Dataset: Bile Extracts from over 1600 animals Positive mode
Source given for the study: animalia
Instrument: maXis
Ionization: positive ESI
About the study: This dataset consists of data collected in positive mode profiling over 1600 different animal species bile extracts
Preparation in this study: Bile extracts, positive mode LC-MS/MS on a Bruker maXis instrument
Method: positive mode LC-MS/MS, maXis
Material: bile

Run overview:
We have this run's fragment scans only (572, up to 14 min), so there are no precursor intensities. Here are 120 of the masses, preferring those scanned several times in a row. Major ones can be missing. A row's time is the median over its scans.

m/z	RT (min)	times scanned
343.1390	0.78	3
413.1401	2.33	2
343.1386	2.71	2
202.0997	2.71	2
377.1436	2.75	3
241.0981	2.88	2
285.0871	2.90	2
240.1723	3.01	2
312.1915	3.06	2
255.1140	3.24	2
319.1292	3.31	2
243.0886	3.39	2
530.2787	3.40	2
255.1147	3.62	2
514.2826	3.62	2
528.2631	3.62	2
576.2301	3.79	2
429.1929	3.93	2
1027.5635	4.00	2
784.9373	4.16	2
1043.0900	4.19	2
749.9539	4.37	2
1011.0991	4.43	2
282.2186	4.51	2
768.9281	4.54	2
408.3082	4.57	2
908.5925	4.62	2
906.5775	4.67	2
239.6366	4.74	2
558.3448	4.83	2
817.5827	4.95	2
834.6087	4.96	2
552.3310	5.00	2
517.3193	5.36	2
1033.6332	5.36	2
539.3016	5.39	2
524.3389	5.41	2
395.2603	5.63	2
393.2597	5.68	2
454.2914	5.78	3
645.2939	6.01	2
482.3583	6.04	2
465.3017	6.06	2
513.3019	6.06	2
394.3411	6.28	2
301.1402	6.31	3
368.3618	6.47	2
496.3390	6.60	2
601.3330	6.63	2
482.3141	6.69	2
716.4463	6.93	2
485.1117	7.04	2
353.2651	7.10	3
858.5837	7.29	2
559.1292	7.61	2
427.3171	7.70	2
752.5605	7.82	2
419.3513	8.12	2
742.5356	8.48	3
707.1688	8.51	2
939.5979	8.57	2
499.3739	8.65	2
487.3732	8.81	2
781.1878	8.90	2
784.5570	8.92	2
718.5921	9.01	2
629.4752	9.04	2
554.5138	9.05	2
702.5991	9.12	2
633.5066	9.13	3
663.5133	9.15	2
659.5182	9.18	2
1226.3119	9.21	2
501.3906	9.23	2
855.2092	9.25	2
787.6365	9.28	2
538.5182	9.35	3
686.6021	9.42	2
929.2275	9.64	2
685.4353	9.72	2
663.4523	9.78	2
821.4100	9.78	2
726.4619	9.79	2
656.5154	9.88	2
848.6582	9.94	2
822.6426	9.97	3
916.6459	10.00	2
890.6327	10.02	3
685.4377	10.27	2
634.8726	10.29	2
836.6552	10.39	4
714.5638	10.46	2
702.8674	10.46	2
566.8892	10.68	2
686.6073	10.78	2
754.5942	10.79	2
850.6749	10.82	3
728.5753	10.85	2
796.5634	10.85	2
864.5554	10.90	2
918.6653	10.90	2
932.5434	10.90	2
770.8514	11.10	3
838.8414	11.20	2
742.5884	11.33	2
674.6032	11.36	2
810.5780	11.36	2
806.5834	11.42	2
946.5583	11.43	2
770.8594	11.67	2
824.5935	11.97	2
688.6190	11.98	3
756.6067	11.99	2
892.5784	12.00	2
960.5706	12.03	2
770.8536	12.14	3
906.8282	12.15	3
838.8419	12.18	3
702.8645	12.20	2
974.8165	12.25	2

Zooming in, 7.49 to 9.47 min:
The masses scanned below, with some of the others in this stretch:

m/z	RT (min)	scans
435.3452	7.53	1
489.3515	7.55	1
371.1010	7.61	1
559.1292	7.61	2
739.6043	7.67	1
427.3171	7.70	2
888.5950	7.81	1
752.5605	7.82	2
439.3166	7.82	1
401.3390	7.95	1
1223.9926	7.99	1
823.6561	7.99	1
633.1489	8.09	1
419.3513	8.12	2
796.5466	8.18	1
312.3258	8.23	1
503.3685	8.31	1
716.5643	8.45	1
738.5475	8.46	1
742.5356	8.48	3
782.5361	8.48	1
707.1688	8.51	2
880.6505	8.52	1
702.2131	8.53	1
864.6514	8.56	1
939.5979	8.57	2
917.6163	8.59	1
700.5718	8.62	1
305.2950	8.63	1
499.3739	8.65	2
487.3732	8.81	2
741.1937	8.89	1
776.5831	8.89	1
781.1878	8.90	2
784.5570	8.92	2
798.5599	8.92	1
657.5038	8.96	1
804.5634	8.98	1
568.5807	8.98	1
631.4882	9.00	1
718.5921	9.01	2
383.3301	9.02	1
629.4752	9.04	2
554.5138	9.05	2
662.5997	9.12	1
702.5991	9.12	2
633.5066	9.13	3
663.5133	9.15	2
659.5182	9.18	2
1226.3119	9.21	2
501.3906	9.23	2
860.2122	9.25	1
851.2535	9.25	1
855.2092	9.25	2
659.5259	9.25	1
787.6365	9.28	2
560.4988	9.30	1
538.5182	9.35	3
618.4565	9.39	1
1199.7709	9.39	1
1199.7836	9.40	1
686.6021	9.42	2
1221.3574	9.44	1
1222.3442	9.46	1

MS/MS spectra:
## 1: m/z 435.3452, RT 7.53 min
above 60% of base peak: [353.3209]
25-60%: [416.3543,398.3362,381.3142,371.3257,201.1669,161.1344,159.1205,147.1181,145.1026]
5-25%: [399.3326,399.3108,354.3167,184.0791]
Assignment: Tentative composition C27H47O4+.

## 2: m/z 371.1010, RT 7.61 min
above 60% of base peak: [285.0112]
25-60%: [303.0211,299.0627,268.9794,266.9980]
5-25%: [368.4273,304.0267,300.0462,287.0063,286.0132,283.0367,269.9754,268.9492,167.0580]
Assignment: Likely siloxane background ion. Confidence 0.95.

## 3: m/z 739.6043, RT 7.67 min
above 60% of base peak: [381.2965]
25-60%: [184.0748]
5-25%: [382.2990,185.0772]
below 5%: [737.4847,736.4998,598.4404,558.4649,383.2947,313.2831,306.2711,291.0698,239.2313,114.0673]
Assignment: Composition C42H84NaO8+; not identified further. Confidence 0.96.
Peaks: m/z 381.2965 C21H42NaO4+

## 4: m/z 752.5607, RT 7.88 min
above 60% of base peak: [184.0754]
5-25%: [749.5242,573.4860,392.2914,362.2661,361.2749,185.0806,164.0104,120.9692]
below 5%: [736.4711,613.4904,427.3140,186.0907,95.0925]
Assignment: Tentative composition C43H79NO7P+. Confidence 0.66. Class: Glycerophospholipids.
Peaks: m/z 120.9692 C2H2O4P+; m/z 164.0104 C4H7NO4P+; m/z 186.0907 C5H17NO4P+; m/z 361.2749 C23H37O3+; m/z 392.2914 C20H43NO4P+

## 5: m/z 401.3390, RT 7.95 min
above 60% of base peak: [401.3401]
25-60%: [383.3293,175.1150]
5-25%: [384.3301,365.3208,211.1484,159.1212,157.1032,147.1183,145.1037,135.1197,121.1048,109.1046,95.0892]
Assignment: Composition C27H45O2+; not identified further. A better scan would help confirm this.

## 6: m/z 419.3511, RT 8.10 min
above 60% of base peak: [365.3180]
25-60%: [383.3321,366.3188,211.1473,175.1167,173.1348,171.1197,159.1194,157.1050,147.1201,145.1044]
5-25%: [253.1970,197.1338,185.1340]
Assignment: Composition C27H47O3+; not identified further. Another ion of the same compound would help confirm this.

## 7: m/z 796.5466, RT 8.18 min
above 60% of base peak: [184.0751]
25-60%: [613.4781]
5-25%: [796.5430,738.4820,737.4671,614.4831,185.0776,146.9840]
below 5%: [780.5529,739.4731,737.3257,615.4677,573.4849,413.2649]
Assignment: Tentative composition C42H80NNaO9P+. Confidence 0.64.

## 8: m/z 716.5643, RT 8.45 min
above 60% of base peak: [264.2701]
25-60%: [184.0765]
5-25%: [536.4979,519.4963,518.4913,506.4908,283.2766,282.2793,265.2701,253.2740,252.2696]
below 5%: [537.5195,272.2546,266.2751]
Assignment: C40H77NO9, [M+H]+: HexCer 34:1;O3 or an isomer (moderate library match).
Peaks: m/z 184.0765 C12H10NO+; m/z 252.2696 C17H34N+; m/z 264.2701 C18H34N+; m/z 282.2793 C18H36NO+

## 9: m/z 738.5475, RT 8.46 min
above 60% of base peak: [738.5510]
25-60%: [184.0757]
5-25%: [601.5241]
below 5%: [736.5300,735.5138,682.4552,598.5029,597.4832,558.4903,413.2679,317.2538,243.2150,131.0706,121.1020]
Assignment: Appears at about the same time as scan 8, and together they fit one molecule, C40H77NO9, as [M+H]+ there and [M+Na]+ here. From this scan alone: Likely formula C42H76NO7P ([M+H]+, ion C42H77NO7P+). Confidence 0.82. Class: Glycerophospholipids. A better scan would help confirm this.
Peaks: m/z 121.1020 C9H13+; m/z 131.0706 C6H11O3+; m/z 413.2679 C19H42O7P+; m/z 558.4903 C36H64NO3+; m/z 601.5241 C39H69O4+; m/z 738.5510 C42H77NO7P+ precursor

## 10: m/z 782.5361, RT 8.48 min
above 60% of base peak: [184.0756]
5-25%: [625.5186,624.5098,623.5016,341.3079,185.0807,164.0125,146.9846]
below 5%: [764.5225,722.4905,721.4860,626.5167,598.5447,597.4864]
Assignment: Tentative composition C43H77NO9P+. Another ion of the same compound would help confirm this. Confidence 0.51.
Peaks: m/z 146.9846 C4H4O4P+; m/z 164.0125 C4H7NO4P+; m/z 341.3079 C21H41O3+; m/z 721.4860 C41H70O8P+ (C2H7NO lost)

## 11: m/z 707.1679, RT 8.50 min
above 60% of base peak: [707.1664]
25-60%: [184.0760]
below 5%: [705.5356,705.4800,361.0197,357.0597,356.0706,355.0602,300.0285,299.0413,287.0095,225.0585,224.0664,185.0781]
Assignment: Likely siloxane background ion. A better scan would help confirm this. Confidence 0.93.

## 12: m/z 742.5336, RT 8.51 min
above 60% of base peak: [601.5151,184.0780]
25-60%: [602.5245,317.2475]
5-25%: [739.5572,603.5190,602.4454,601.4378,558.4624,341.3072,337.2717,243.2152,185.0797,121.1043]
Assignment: Composition C41H77NO8P+; not identified further. Confidence 0.96. Class: Glycerophospholipids.
Peaks: m/z 184.0780 C12H10NO+; m/z 317.2475 C21H33O2+; m/z 341.3072 C21H41O3+

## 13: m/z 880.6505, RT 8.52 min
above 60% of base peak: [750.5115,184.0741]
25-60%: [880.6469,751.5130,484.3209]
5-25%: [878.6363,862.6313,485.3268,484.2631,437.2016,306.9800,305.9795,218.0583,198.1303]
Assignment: Formula: undetermined. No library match.

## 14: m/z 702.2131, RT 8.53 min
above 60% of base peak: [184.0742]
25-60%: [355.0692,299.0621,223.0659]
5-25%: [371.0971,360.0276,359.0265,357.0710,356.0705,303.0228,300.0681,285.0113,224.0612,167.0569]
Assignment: Likely siloxane background ion. Confidence 0.95.

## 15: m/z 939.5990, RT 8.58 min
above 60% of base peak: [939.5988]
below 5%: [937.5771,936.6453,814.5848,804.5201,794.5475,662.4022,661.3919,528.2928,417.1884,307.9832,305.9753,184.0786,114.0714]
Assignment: Tentative composition C51H88O13P+. A better scan would help confirm this.

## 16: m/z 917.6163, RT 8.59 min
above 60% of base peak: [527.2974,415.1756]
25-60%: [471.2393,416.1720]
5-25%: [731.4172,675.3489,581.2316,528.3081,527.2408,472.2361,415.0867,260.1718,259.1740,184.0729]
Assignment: Tentatively CC(C)(C)c1cc(CCC(=O)OCC(CO)(COC(=O)CCc2cc(C(C)(C)C)c(O)c(C(C)(C)C)c2)COC(=O)CCc2cc(C(C)(C)C)c(O)c(C(C)(C)C)c2)cc(C(C)(C)C)c1O (C56H84O10, [M+H]+). A better scan would help confirm this. Confidence 0.68.
Peaks: m/z 415.0867 C24H15O7+; m/z 731.4172 C44H59O9+
Chance of each structure for C56H84O10 [M+H]+: CC(C)(C)c1cc(CCC(=O)OCC(CO)(COC(=O)CCc2cc(C(C)(C)C)c(O)c(C(C)(C)C)c2)COC(=O)CCc2cc(C(C)(C)C)c(O)c(C(C)(C)C)c2)cc(C(C)(C)C)c1O: 68%; none of these: 32%

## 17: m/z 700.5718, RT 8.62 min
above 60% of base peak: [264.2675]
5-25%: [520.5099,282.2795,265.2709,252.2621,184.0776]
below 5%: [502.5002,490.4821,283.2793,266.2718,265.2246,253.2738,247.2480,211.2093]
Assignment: [M+H]+ of HexCer 18:1;O2/16:0, C40H77NO8 (rule-based lipid annotation). Double-bond positions are not determined.
Peaks: m/z 184.0776 C12H10NO+; m/z 282.2795 C18H36NO+; m/z 520.5099 C34H66NO2+

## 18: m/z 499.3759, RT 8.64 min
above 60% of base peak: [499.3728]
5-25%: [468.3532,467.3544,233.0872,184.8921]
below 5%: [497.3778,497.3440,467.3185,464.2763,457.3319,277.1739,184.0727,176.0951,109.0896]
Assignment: Losses from the precursor: CH4O to 467.3544, C3H6 to 457.3319. Formula: undetermined. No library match.

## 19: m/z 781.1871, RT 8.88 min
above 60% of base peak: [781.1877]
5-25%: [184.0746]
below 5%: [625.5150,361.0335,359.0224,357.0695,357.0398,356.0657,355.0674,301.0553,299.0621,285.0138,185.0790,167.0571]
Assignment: Likely siloxane background ion. A better scan would help confirm this. Confidence 0.93.

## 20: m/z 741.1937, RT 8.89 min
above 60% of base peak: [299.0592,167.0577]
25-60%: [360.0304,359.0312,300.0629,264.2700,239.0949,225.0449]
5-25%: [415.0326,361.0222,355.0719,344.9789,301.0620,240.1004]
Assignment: Likely siloxane background ion. Confidence 0.95.

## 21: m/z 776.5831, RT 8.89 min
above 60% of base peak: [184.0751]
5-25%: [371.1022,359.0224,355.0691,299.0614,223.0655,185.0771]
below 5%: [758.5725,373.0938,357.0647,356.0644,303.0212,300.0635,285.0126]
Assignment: Probably PC 34:1;O, C42H82NO9P, as [M+H]+. Confidence 0.72.
Peaks: m/z 184.0751 C5H15NO4P+

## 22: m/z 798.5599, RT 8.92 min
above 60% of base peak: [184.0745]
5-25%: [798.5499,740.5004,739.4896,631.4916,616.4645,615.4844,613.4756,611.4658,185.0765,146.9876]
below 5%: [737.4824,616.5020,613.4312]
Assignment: Comes out with scan 21, and together they fit one molecule, C42H82NO9P, as [M+H]+ there and [M+Na]+ here. From this scan alone: Likely formula C44H80NO9P ([M+H]+, ion C44H81NO9P+). Confidence 0.80.
Peaks: m/z 184.0745 C5H15NO4P+; m/z 611.4658 C32H68O8P+; m/z 739.4896 C41H72O9P+ (C3H9N lost)

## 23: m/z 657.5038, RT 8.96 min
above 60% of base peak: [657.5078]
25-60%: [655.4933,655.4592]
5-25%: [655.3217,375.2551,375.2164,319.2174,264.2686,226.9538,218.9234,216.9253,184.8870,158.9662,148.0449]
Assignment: Tentative composition C39H70NaO6+. A better scan would help confirm this.

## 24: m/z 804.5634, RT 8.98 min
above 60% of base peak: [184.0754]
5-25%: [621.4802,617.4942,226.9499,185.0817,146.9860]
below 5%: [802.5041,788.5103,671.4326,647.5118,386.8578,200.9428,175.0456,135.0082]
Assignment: Tentative composition C45H84KNO6P+. Another ion of the same compound would help confirm this. Confidence 0.66.

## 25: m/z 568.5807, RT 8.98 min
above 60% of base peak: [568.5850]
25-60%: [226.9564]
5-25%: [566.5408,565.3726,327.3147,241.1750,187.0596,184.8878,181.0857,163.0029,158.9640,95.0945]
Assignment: Likely inorganic or metal-containing ion. A better scan would help confirm this. Confidence 0.69.

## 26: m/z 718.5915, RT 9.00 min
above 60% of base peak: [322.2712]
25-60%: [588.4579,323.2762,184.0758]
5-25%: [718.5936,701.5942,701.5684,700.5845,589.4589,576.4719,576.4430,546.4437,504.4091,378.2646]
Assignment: Losses from the precursor: H2O to 700.5845. Candidate ion formulas, none certain: C39H80N3O8+, score 0.15. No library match.

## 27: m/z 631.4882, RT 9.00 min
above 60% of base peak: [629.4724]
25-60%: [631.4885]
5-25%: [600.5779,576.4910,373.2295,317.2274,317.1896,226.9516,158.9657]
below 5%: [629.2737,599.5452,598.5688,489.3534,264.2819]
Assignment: Composition C37H68NaO6+; not identified further. A better scan would help confirm this.

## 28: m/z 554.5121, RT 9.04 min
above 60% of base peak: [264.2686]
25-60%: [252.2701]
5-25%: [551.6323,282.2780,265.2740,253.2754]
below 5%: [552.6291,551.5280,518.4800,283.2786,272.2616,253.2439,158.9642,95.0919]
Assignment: Tentative composition C34H68NO4+. Another ion of the same compound would help confirm this. Confidence 0.77.
Peaks: m/z 252.2701 C17H34N+; m/z 264.2686 C18H34N+

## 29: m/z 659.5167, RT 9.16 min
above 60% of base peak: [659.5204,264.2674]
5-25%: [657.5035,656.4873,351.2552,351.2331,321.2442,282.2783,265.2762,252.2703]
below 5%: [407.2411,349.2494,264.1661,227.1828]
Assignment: Tentative composition C39H72NaO6+. A better scan would help confirm this.

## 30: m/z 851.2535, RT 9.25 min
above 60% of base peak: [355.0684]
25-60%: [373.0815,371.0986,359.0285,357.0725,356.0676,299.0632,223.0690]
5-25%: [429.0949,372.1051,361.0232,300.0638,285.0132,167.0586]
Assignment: Likely siloxane background ion. Confidence 0.95.

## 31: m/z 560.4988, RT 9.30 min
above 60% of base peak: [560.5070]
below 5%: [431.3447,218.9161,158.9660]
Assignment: Likely inorganic or metal-containing ion. A better scan would help confirm this. Confidence 0.77.

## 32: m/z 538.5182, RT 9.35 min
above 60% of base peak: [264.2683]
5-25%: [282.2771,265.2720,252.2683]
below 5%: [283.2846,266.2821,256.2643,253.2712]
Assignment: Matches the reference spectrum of Cer 18:1;O2/16:0: C34H67NO3, ion [M+H]+. Double-bond positions are not determined.
Peaks: m/z 252.2683 C17H34N+; m/z 256.2643 C16H34NO+; m/z 264.2683 C18H34N+

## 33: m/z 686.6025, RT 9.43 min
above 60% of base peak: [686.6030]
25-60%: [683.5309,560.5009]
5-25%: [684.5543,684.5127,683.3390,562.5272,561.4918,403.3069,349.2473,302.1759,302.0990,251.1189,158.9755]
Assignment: Likely inorganic or metal-containing ion. A better scan would help confirm this. Confidence 0.78.

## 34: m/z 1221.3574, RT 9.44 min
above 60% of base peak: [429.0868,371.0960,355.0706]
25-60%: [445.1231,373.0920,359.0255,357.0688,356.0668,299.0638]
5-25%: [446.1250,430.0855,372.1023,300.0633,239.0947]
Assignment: Likely siloxane background ion. Confidence 0.95.

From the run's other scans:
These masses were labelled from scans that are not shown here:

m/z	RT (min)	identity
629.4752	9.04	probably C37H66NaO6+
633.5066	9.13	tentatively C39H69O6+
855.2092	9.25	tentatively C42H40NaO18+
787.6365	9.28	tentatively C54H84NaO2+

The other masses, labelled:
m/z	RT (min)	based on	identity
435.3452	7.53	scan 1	tentatively C27H47O4+
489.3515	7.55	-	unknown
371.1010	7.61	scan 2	probably a siloxane background ion
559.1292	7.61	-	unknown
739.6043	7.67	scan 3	C42H84NaO8+
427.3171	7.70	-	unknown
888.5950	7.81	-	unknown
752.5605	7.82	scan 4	tentatively C43H79NO7P+
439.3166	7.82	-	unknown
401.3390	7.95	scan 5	probably C27H45O2+
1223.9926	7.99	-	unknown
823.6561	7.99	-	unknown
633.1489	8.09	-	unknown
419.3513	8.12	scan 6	probably C27H47O3+
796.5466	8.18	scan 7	tentatively C42H80NNaO9P+
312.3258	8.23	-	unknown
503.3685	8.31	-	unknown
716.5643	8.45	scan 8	tentatively HexCer 34:1;O3 or an isomer, C40H77NO9 [M+H]+
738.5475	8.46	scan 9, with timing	probably C42H76NO7P [M+H]+, though it may just be [M+Na]+ of the molecule that gives 716.5643 (tentatively HexCer 34:1;O3 or an isomer)
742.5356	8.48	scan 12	C41H77NO8P+
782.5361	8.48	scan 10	tentatively C43H77NO9P+
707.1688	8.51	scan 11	probably a siloxane background ion
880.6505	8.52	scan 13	unknown
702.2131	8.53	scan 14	probably a siloxane background ion
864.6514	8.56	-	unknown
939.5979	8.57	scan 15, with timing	tentatively C51H88O13P+, though it may just be [M+Na]+ of the molecule that gives 917.6163 (C56H84O10), usually a lab contaminant
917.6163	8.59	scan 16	tentatively CC(C)(C)c1cc(CCC(=O)OCC(CO)(COC(=O)CCc2cc(C(C)(C)C)c(O)c(C(C)(C)C)c2)COC(=O)CCc2cc(C(C)(C)C)c(O)c(C(C)(C)C)c2)cc(C(C)(C)C)c1O, C56H84O10 [M+H]+, usually a lab contaminant
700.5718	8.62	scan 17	HexCer 18:1;O2/16:0, C40H77NO8 [M+H]+
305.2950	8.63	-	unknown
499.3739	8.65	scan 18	unknown
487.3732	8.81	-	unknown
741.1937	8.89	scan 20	probably a siloxane background ion
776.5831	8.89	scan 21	likely PC 34:1;O, C42H82NO9P [M+H]+
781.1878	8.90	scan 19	probably a siloxane background ion
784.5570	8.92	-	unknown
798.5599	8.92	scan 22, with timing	probably C44H80NO9P [M+H]+, though it may just be [M+Na]+ of the molecule that gives 776.5831 (likely PC 34:1;O)
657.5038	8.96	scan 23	tentatively C39H70NaO6+
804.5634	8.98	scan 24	tentatively C45H84KNO6P+
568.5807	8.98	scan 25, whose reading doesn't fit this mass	unknown
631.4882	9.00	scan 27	probably C37H68NaO6+
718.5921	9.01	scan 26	unknown
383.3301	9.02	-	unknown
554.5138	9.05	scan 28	tentatively C34H68NO4+
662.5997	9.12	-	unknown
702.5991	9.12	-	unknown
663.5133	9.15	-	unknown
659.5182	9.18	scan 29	tentatively C39H72NaO6+
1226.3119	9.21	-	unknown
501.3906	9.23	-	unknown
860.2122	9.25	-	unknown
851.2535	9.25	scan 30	probably a siloxane background ion
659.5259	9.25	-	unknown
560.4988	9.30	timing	probably [M+Na]+ of the molecule that gives 538.5182 (putatively Cer 18:1;O2/16:0)
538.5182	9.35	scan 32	putatively Cer 18:1;O2/16:0, C34H67NO3 [M+H]+
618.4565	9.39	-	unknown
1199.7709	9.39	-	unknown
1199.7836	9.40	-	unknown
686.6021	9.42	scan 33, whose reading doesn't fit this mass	unknown
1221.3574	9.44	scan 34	probably a siloxane background ion
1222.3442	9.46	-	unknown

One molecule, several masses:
- At 9.35 min, 2 masses probably come from one molecule, putatively Cer 18:1;O2/16:0 (C34H67NO3): 538.5182 [M+H]+ and 560.4988 [M+Na]+.